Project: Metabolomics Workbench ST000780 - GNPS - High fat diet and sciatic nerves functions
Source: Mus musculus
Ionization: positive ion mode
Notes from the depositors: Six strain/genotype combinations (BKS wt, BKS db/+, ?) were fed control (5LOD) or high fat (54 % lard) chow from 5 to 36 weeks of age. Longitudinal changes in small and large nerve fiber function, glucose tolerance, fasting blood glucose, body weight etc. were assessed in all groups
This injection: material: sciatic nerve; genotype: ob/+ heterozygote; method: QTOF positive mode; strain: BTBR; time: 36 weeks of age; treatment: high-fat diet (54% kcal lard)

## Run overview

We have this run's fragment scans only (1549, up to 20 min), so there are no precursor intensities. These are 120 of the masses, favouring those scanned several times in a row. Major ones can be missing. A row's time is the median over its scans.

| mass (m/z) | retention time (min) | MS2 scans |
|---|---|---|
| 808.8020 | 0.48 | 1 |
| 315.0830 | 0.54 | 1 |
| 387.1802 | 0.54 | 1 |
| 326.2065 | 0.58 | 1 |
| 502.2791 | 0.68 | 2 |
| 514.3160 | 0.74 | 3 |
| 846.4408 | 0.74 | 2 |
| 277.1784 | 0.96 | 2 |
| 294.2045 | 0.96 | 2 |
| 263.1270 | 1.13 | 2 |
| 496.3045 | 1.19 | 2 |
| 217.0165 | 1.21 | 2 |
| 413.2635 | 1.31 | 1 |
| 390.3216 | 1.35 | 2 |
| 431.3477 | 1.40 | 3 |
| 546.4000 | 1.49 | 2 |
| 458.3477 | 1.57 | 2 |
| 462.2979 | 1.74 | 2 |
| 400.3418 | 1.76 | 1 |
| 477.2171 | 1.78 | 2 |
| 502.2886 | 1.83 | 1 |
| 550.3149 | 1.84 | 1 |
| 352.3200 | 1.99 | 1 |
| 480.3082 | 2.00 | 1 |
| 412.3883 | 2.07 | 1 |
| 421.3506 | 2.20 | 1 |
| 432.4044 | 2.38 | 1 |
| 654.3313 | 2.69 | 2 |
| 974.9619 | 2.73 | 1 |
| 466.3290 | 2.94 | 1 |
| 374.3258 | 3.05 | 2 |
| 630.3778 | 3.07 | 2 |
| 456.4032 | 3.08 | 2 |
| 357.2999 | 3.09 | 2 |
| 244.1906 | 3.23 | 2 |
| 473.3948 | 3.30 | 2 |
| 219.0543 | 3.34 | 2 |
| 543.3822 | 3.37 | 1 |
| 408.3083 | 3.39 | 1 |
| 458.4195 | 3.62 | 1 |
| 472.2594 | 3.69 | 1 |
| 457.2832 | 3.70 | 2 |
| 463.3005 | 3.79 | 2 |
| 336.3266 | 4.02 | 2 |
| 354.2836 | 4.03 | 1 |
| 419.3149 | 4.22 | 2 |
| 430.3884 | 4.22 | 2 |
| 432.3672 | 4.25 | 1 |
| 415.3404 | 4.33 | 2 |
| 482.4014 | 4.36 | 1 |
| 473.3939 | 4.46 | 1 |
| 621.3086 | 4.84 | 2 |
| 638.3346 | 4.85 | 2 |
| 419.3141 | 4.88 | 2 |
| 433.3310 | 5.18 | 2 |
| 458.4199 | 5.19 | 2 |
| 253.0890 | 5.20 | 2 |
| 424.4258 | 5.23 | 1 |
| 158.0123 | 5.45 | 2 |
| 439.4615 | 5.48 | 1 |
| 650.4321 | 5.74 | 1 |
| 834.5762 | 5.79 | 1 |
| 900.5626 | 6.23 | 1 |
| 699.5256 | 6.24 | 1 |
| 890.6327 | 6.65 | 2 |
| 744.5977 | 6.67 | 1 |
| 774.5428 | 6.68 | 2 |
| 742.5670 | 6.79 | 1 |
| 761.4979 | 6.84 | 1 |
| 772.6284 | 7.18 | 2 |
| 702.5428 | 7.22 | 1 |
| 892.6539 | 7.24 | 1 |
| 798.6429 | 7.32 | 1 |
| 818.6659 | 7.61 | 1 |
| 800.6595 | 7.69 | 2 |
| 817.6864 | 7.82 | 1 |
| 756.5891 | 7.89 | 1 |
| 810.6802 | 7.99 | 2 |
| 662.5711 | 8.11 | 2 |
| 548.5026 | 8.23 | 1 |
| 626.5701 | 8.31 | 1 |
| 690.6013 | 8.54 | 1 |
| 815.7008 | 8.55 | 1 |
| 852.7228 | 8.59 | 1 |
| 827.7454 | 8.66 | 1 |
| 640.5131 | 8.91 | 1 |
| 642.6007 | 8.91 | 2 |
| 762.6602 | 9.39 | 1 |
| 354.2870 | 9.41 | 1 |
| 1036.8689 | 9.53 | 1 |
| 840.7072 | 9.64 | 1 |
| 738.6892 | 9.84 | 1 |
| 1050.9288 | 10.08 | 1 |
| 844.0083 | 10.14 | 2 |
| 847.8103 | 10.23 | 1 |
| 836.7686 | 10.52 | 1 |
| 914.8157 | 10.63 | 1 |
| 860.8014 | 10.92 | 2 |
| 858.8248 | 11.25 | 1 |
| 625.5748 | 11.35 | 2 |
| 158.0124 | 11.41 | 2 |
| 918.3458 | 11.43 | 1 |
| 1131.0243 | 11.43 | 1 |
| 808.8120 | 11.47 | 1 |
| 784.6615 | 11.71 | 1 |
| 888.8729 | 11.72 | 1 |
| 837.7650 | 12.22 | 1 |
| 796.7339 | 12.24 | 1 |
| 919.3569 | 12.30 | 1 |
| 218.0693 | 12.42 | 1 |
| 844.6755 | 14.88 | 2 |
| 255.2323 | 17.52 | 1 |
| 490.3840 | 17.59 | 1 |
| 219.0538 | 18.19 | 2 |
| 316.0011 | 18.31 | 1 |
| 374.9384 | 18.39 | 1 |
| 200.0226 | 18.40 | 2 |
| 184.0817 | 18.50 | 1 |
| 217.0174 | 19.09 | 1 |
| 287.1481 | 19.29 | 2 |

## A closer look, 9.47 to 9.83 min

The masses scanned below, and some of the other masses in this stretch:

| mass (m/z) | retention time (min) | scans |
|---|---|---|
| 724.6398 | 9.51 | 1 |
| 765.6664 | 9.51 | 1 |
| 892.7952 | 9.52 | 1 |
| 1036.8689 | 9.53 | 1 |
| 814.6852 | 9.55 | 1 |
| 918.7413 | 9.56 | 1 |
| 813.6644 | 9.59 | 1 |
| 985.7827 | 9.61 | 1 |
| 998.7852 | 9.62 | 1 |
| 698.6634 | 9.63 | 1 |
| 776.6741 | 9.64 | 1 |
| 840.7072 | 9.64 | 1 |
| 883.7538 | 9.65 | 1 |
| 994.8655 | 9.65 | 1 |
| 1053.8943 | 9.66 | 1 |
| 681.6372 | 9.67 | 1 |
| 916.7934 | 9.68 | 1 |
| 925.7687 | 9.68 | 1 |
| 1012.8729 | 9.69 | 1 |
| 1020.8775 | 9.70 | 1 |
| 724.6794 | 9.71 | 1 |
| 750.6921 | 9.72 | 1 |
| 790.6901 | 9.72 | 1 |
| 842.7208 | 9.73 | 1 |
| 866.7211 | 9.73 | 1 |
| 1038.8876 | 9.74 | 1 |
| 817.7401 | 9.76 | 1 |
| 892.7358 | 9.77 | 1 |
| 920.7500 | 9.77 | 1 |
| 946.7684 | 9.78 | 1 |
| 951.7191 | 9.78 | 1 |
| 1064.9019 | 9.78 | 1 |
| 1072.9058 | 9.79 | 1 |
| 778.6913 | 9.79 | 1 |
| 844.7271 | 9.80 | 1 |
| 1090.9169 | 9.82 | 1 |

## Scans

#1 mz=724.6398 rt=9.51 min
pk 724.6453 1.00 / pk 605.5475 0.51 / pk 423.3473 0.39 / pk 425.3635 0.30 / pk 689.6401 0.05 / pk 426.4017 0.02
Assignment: Ion formula probably C44H86NO6+. A better scan would help confirm this. Estimated probability 0.82.
Peak assignments: 423.3473 C26H47O4+ | 425.3635 C26H49O4+ | 724.6453 precursor

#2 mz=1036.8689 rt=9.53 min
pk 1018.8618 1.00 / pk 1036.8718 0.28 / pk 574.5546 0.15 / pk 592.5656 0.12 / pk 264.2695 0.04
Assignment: C62H118NO10+; most likely C62H117NO10 as [M+H]+. No structure assigned. Estimated probability 0.98. Likely class: Sphingolipids.
Peak assignments: 264.2695 C18H34N+ | 574.5546 C38H72NO2+ | 592.5656 C38H74NO3+ | 1018.8618 C62H116NO9+ loss of H2O | 1036.8718 precursor

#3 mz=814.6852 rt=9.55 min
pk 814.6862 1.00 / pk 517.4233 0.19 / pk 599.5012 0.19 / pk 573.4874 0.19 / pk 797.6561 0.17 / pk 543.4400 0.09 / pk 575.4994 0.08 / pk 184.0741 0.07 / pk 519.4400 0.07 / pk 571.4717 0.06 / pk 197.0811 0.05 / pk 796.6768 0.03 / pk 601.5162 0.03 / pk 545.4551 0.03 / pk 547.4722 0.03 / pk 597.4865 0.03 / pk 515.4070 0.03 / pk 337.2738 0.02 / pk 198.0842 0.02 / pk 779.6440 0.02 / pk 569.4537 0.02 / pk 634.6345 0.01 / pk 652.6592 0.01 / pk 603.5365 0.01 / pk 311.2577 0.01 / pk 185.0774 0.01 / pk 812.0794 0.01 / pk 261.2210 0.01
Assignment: Losses from the precursor: H2O to 796.6768. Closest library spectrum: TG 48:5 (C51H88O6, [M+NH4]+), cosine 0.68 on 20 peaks; too weak to name it.

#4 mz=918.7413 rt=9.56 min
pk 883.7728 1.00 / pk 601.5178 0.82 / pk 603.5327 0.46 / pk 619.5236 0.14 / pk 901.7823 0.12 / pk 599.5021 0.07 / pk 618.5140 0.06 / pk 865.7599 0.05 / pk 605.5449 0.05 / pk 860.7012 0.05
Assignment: Ion formula probably C59H98NO6+. What was isolated is the M+2 isotope of that ion. Estimated probability 0.67.

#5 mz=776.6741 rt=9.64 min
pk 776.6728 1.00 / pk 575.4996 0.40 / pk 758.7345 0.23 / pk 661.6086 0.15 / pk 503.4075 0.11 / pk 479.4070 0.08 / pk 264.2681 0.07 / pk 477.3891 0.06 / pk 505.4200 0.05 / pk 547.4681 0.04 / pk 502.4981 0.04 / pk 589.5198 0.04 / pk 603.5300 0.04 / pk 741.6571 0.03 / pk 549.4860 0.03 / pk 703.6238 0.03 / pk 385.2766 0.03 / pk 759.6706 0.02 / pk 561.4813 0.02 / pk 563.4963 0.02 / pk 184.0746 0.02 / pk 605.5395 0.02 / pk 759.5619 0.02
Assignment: triacylglycerol; TG 45:3; C48H86O6; [M+NH4]+.
Peak assignments: 264.2681 C18H34N+ | 502.4981 C34H64NO+ | 503.4075 C32H55O4+ | 549.4860 C35H65O4+ | 589.5198 C38H69O4+ loss of C10H21NO2 | 703.6238 C45H83O5+ loss of C3H7NO | 776.6728 precursor

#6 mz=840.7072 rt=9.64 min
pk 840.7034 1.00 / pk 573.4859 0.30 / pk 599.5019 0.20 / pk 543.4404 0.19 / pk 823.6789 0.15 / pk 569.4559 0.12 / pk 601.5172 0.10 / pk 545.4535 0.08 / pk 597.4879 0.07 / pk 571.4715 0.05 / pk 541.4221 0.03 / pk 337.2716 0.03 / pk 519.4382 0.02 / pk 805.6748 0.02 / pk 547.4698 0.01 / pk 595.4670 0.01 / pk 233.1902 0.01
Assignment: [M+NH4]+ of TG 50:6, C53H90O6 (rule-based lipid annotation).
Peak assignments: 233.1902 C16H25O+ | 543.4404 C35H59O4+ | 547.4698 C35H63O4+ | 569.4559 C37H61O4+ | 571.4715 C37H63O4+ | 573.4859 C37H65O4+ | 597.4879 C39H65O4+ | 599.5019 C39H67O4+ | 601.5172 C39H69O4+ | 805.6748 C53H89O5+ loss of H2O + NH3 | 823.6789 C53H91O6+ loss of NH3 | 840.7034 precursor

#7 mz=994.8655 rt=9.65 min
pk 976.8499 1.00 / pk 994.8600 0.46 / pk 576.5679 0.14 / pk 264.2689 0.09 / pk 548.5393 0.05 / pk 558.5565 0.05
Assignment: C60H116NO9+; most likely C60H115NO9 as [M+H]+. No structure assigned. Estimated probability 0.91.
Peak assignments: 264.2689 C18H34N+ | 548.5393 C36H70NO2+ | 976.8499 C60H114NO8+ loss of H2O | 994.8600 precursor
Candidates for C60H115NO9 [M+H]+, with the chance of each: CCCCCCCCCCCCCC=CC(O)C(COC1OC(CO)C(O)C(O)C1OC(=O)CCCCCCCCCCCCCCC)NC(=O)CCCCCCCCCCCCCCCCCCC (in silico) (17%) | CCCCCCCCCCCCCC=CC(O)C(COC1OC(COC(=O)CCCCCCCCCCCCCCC)C(O)C(O)C1O)NC(=O)CCCCCCCCCCCCCCCCCCC (in silico) (4%) | not listed (79%)

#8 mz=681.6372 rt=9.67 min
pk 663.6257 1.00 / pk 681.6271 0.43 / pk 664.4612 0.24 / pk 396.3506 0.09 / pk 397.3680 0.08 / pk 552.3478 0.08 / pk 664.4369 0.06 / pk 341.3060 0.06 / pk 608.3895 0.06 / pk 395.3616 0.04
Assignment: Ion formula probably C43H85O5+.
Peak assignments: 341.3060 C21H41O3+ | 397.3680 C25H49O3+ | 663.6257 C43H83O4+ loss of H2O

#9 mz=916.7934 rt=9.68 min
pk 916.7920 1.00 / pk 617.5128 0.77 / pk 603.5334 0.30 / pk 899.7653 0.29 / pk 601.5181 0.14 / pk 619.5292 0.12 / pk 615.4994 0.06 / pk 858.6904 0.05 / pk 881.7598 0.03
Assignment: C57H106NO7+; most likely C57H102O7 as [M+NH4]+. No structure assigned. Estimated probability 0.99.
Peak assignments: 601.5181 C39H69O4+ | 603.5334 C39H71O4+ | 615.4994 C39H67O5+ | 617.5128 C39H69O5+ | 619.5292 C39H71O5+ | 881.7598 C57H101O6+ loss of H2O + NH3 | 916.7920 precursor

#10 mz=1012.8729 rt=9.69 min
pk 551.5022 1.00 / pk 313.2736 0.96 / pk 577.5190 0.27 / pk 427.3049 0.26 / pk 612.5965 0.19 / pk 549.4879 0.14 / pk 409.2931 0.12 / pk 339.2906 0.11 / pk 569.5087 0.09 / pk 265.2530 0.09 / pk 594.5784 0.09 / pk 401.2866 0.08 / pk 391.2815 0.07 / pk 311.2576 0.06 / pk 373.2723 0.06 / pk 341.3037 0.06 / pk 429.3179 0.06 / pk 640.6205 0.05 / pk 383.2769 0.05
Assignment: Ion formula probably C60H118NO10+. This ion alone may not settle the call. Estimated probability 0.61.
Peak assignments: 265.2530 C18H33O+ | 311.2576 C19H35O3+ | 313.2736 C19H37O3+ | 339.2906 C21H39O3+ | 341.3037 C21H41O3+ | 373.2723 C24H37O3+ | 401.2866 C29H37O+ | 409.2931 C24H41O5+ | 427.3049 C24H43O6+ | 429.3179 C31H41O+ | 577.5190 C37H69O4+ | 612.5965 C38H78NO4+

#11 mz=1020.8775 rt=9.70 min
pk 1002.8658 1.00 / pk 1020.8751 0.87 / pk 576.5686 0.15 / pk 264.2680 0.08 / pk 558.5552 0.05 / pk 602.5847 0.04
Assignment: C62H118NO9+; most likely C62H117NO9 as [M+H]+. No structure assigned. Estimated probability 0.96. Likely class: Sphingolipids.
Peak assignments: 264.2680 C18H34N+ | 602.5847 C40H76NO2+ | 1002.8658 C62H116NO8+ loss of H2O | 1020.8751 precursor
Candidates for C62H117NO9 [M+H]+, with the chance of each: CCCCCCC=CCCCCCCCCCC(=O)OC1C(OCC(NC(=O)CCCCCCCCCCCCCCCCCCC)C(O)C=CCCCCCCCCCCCCC)OC(CO)C(O)C1O (in silico) (9%) | CCCCCCCCC=CCCCCCCCC(=O)OCC1OC(OCC(NC(=O)CCCCCCCCCCCCCCCCCCC)C(O)C=CCCCCCCCCCCCCC)C(O)C(O)C1O (in silico) (5%) | not listed (86%)

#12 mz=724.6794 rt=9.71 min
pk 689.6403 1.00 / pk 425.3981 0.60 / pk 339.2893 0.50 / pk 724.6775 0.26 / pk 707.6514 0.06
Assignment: DG 18:1_24:0, C45H86O5, [M+NH4]+; diacylglycerol by its class-specific fragments.
Peak assignments: 339.2893 C21H39O3+ | 425.3981 C27H53O3+ | 724.6775 precursor

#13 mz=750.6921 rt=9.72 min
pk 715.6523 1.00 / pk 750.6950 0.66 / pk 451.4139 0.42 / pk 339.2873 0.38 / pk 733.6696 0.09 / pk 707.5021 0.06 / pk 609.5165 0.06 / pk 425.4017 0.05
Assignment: Composition C47H92NO5+; not identified further.

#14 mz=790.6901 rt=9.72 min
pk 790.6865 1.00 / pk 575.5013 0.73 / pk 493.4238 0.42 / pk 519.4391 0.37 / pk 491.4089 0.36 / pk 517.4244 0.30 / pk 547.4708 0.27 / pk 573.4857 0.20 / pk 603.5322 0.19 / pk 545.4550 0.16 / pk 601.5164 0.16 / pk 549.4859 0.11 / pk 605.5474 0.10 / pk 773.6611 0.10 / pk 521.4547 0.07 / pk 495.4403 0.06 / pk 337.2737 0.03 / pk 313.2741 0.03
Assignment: Lipid: TG 46:3 (C49H88O6, [M+NH4]+).
Peak assignments: 313.2741 C19H37O3+ | 337.2737 C21H37O3+ | 491.4089 C31H55O4+ | 493.4238 C31H57O4+ | 495.4403 C31H59O4+ | 517.4244 C33H57O4+ | 519.4391 C33H59O4+ | 521.4547 C33H61O4+ | 545.4550 C35H61O4+ | 547.4708 C35H63O4+ | 549.4859 C35H65O4+ | 573.4857 C37H65O4+ | 575.5013 C37H67O4+ | 601.5164 C39H69O4+ loss of C10H23NO2 | 603.5322 C39H71O4+ loss of C10H21NO2 | 790.6865 precursor

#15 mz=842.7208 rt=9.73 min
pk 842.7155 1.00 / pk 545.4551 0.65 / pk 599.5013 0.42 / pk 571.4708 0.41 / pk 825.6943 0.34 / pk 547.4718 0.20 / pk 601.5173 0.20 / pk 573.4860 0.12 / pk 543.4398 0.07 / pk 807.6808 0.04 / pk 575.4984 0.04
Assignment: Level 3: TG 50:5 | C53H92O6 | [M+NH4]+.
Peak assignments: 543.4398 C35H59O4+ | 545.4551 C35H61O4+ | 547.4718 C35H63O4+ | 571.4708 C37H63O4+ | 573.4860 C37H65O4+ | 599.5013 C39H67O4+ | 601.5173 C39H69O4+ | 825.6943 C53H93O6+ loss of NH3 | 842.7155 precursor

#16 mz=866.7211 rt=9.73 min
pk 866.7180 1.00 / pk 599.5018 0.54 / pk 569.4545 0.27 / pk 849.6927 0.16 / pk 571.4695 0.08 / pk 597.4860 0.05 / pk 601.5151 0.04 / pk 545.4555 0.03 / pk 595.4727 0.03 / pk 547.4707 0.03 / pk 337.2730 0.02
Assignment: [M+NH4]+ of TG 52:7, C55H92O6 (rule-based lipid annotation).
Peak assignments: 337.2730 C21H37O3+ | 545.4555 C35H61O4+ | 547.4707 C35H63O4+ | 569.4545 C37H61O4+ | 571.4695 C37H63O4+ | 595.4727 C39H63O4+ | 597.4860 C39H65O4+ | 599.5018 C39H67O4+ | 866.7180 precursor

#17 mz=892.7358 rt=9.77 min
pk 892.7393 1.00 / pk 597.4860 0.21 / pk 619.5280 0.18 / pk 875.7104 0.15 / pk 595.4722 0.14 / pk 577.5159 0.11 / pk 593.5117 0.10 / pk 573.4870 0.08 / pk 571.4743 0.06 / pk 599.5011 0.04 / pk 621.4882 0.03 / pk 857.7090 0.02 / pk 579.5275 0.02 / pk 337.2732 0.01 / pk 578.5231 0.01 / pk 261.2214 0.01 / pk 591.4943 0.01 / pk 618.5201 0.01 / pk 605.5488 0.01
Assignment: Lipid: TG 54:8 (C57H94O6, [M+NH4]+).
Peak assignments: 261.2214 C18H29O+ | 337.2732 C21H37O3+ | 571.4743 C37H63O4+ | 573.4870 C37H65O4+ | 593.5117 C37H69O5+ | 595.4722 C39H63O4+ | 597.4860 C39H65O4+ | 599.5011 C39H67O4+ | 605.5488 C39H73O4+ | 619.5280 C39H71O5+ | 621.4882 C41H65O4+ | 857.7090 C57H93O5+ loss of H2O + NH3 | 875.7104 C57H95O6+ loss of NH3 | 892.7393 precursor

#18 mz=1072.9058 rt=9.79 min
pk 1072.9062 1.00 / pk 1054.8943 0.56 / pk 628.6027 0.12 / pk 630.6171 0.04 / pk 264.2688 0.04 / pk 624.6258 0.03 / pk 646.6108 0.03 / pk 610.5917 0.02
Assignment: Composition C66H122NO9+; not identified further.

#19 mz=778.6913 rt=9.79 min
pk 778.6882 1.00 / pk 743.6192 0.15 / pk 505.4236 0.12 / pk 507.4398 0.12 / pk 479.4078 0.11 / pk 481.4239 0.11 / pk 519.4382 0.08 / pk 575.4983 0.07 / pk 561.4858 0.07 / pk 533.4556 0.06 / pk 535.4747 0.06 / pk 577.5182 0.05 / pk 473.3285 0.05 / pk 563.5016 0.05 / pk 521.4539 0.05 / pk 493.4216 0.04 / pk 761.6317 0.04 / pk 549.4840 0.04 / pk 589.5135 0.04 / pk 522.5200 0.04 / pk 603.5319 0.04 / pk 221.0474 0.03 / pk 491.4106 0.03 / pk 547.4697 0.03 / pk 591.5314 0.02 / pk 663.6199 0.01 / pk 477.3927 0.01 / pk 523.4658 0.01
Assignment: Composition C48H92NO6+; not identified further. A better scan would help confirm this. Estimated probability 0.96.
Peak assignments: 477.3927 C30H53O4+ | 479.4078 C30H55O4+ | 481.4239 C30H57O4+ | 491.4106 C31H55O4+ | 505.4236 C32H57O4+ | 507.4398 C32H59O4+ | 533.4556 C34H61O4+ | 535.4747 C34H63O4+ | 547.4697 C35H63O4+ | 561.4858 C36H65O4+ | 563.5016 C36H67O4+ | 577.5182 C37H69O4+ | 778.6882 precursor

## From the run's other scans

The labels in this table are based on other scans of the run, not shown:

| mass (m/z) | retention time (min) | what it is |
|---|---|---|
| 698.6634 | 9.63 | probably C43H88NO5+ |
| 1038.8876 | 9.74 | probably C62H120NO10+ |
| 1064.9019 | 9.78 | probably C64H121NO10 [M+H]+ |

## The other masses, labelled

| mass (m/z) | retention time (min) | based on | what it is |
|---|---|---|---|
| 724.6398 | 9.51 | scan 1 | tentatively C44H86NO6+ |
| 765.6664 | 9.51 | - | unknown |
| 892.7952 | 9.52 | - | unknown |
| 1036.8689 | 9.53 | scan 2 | probably C62H117NO10 [M+H]+ |
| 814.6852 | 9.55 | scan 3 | unknown |
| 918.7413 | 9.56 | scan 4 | perhaps an isotope peak of C59H98NO6+ |
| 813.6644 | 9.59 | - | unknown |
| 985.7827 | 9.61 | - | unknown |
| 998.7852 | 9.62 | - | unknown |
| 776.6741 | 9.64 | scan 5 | TG 45:3, C48H86O6 [M+NH4]+ |
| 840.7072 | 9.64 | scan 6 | TG 50:6, C53H90O6 [M+NH4]+ |
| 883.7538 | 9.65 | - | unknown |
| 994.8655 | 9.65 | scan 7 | probably C60H115NO9 [M+H]+ |
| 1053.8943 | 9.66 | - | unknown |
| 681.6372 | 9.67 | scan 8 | tentatively C43H85O5+ |
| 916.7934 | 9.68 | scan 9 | probably C57H102O7 [M+NH4]+ |
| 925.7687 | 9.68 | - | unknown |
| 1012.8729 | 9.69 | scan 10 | tentatively C60H118NO10+ |
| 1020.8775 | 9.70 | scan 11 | probably C62H117NO9 [M+H]+ |
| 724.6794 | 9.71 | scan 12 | DG 18:1_24:0, C45H86O5 [M+NH4]+ |
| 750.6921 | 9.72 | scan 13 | probably C47H92NO5+ |
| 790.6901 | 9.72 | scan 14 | TG 46:3, C49H88O6 [M+NH4]+ |
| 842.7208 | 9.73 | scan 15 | TG 50:5, C53H92O6 [M+NH4]+ |
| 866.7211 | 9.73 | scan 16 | TG 52:7, C55H92O6 [M+NH4]+ |
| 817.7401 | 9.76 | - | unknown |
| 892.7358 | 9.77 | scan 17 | TG 54:8, C57H94O6 [M+NH4]+ |
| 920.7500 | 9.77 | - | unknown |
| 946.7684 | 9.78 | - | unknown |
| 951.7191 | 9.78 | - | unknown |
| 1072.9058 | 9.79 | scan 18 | probably C66H122NO9+ |
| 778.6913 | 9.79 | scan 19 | probably C48H92NO6+ |
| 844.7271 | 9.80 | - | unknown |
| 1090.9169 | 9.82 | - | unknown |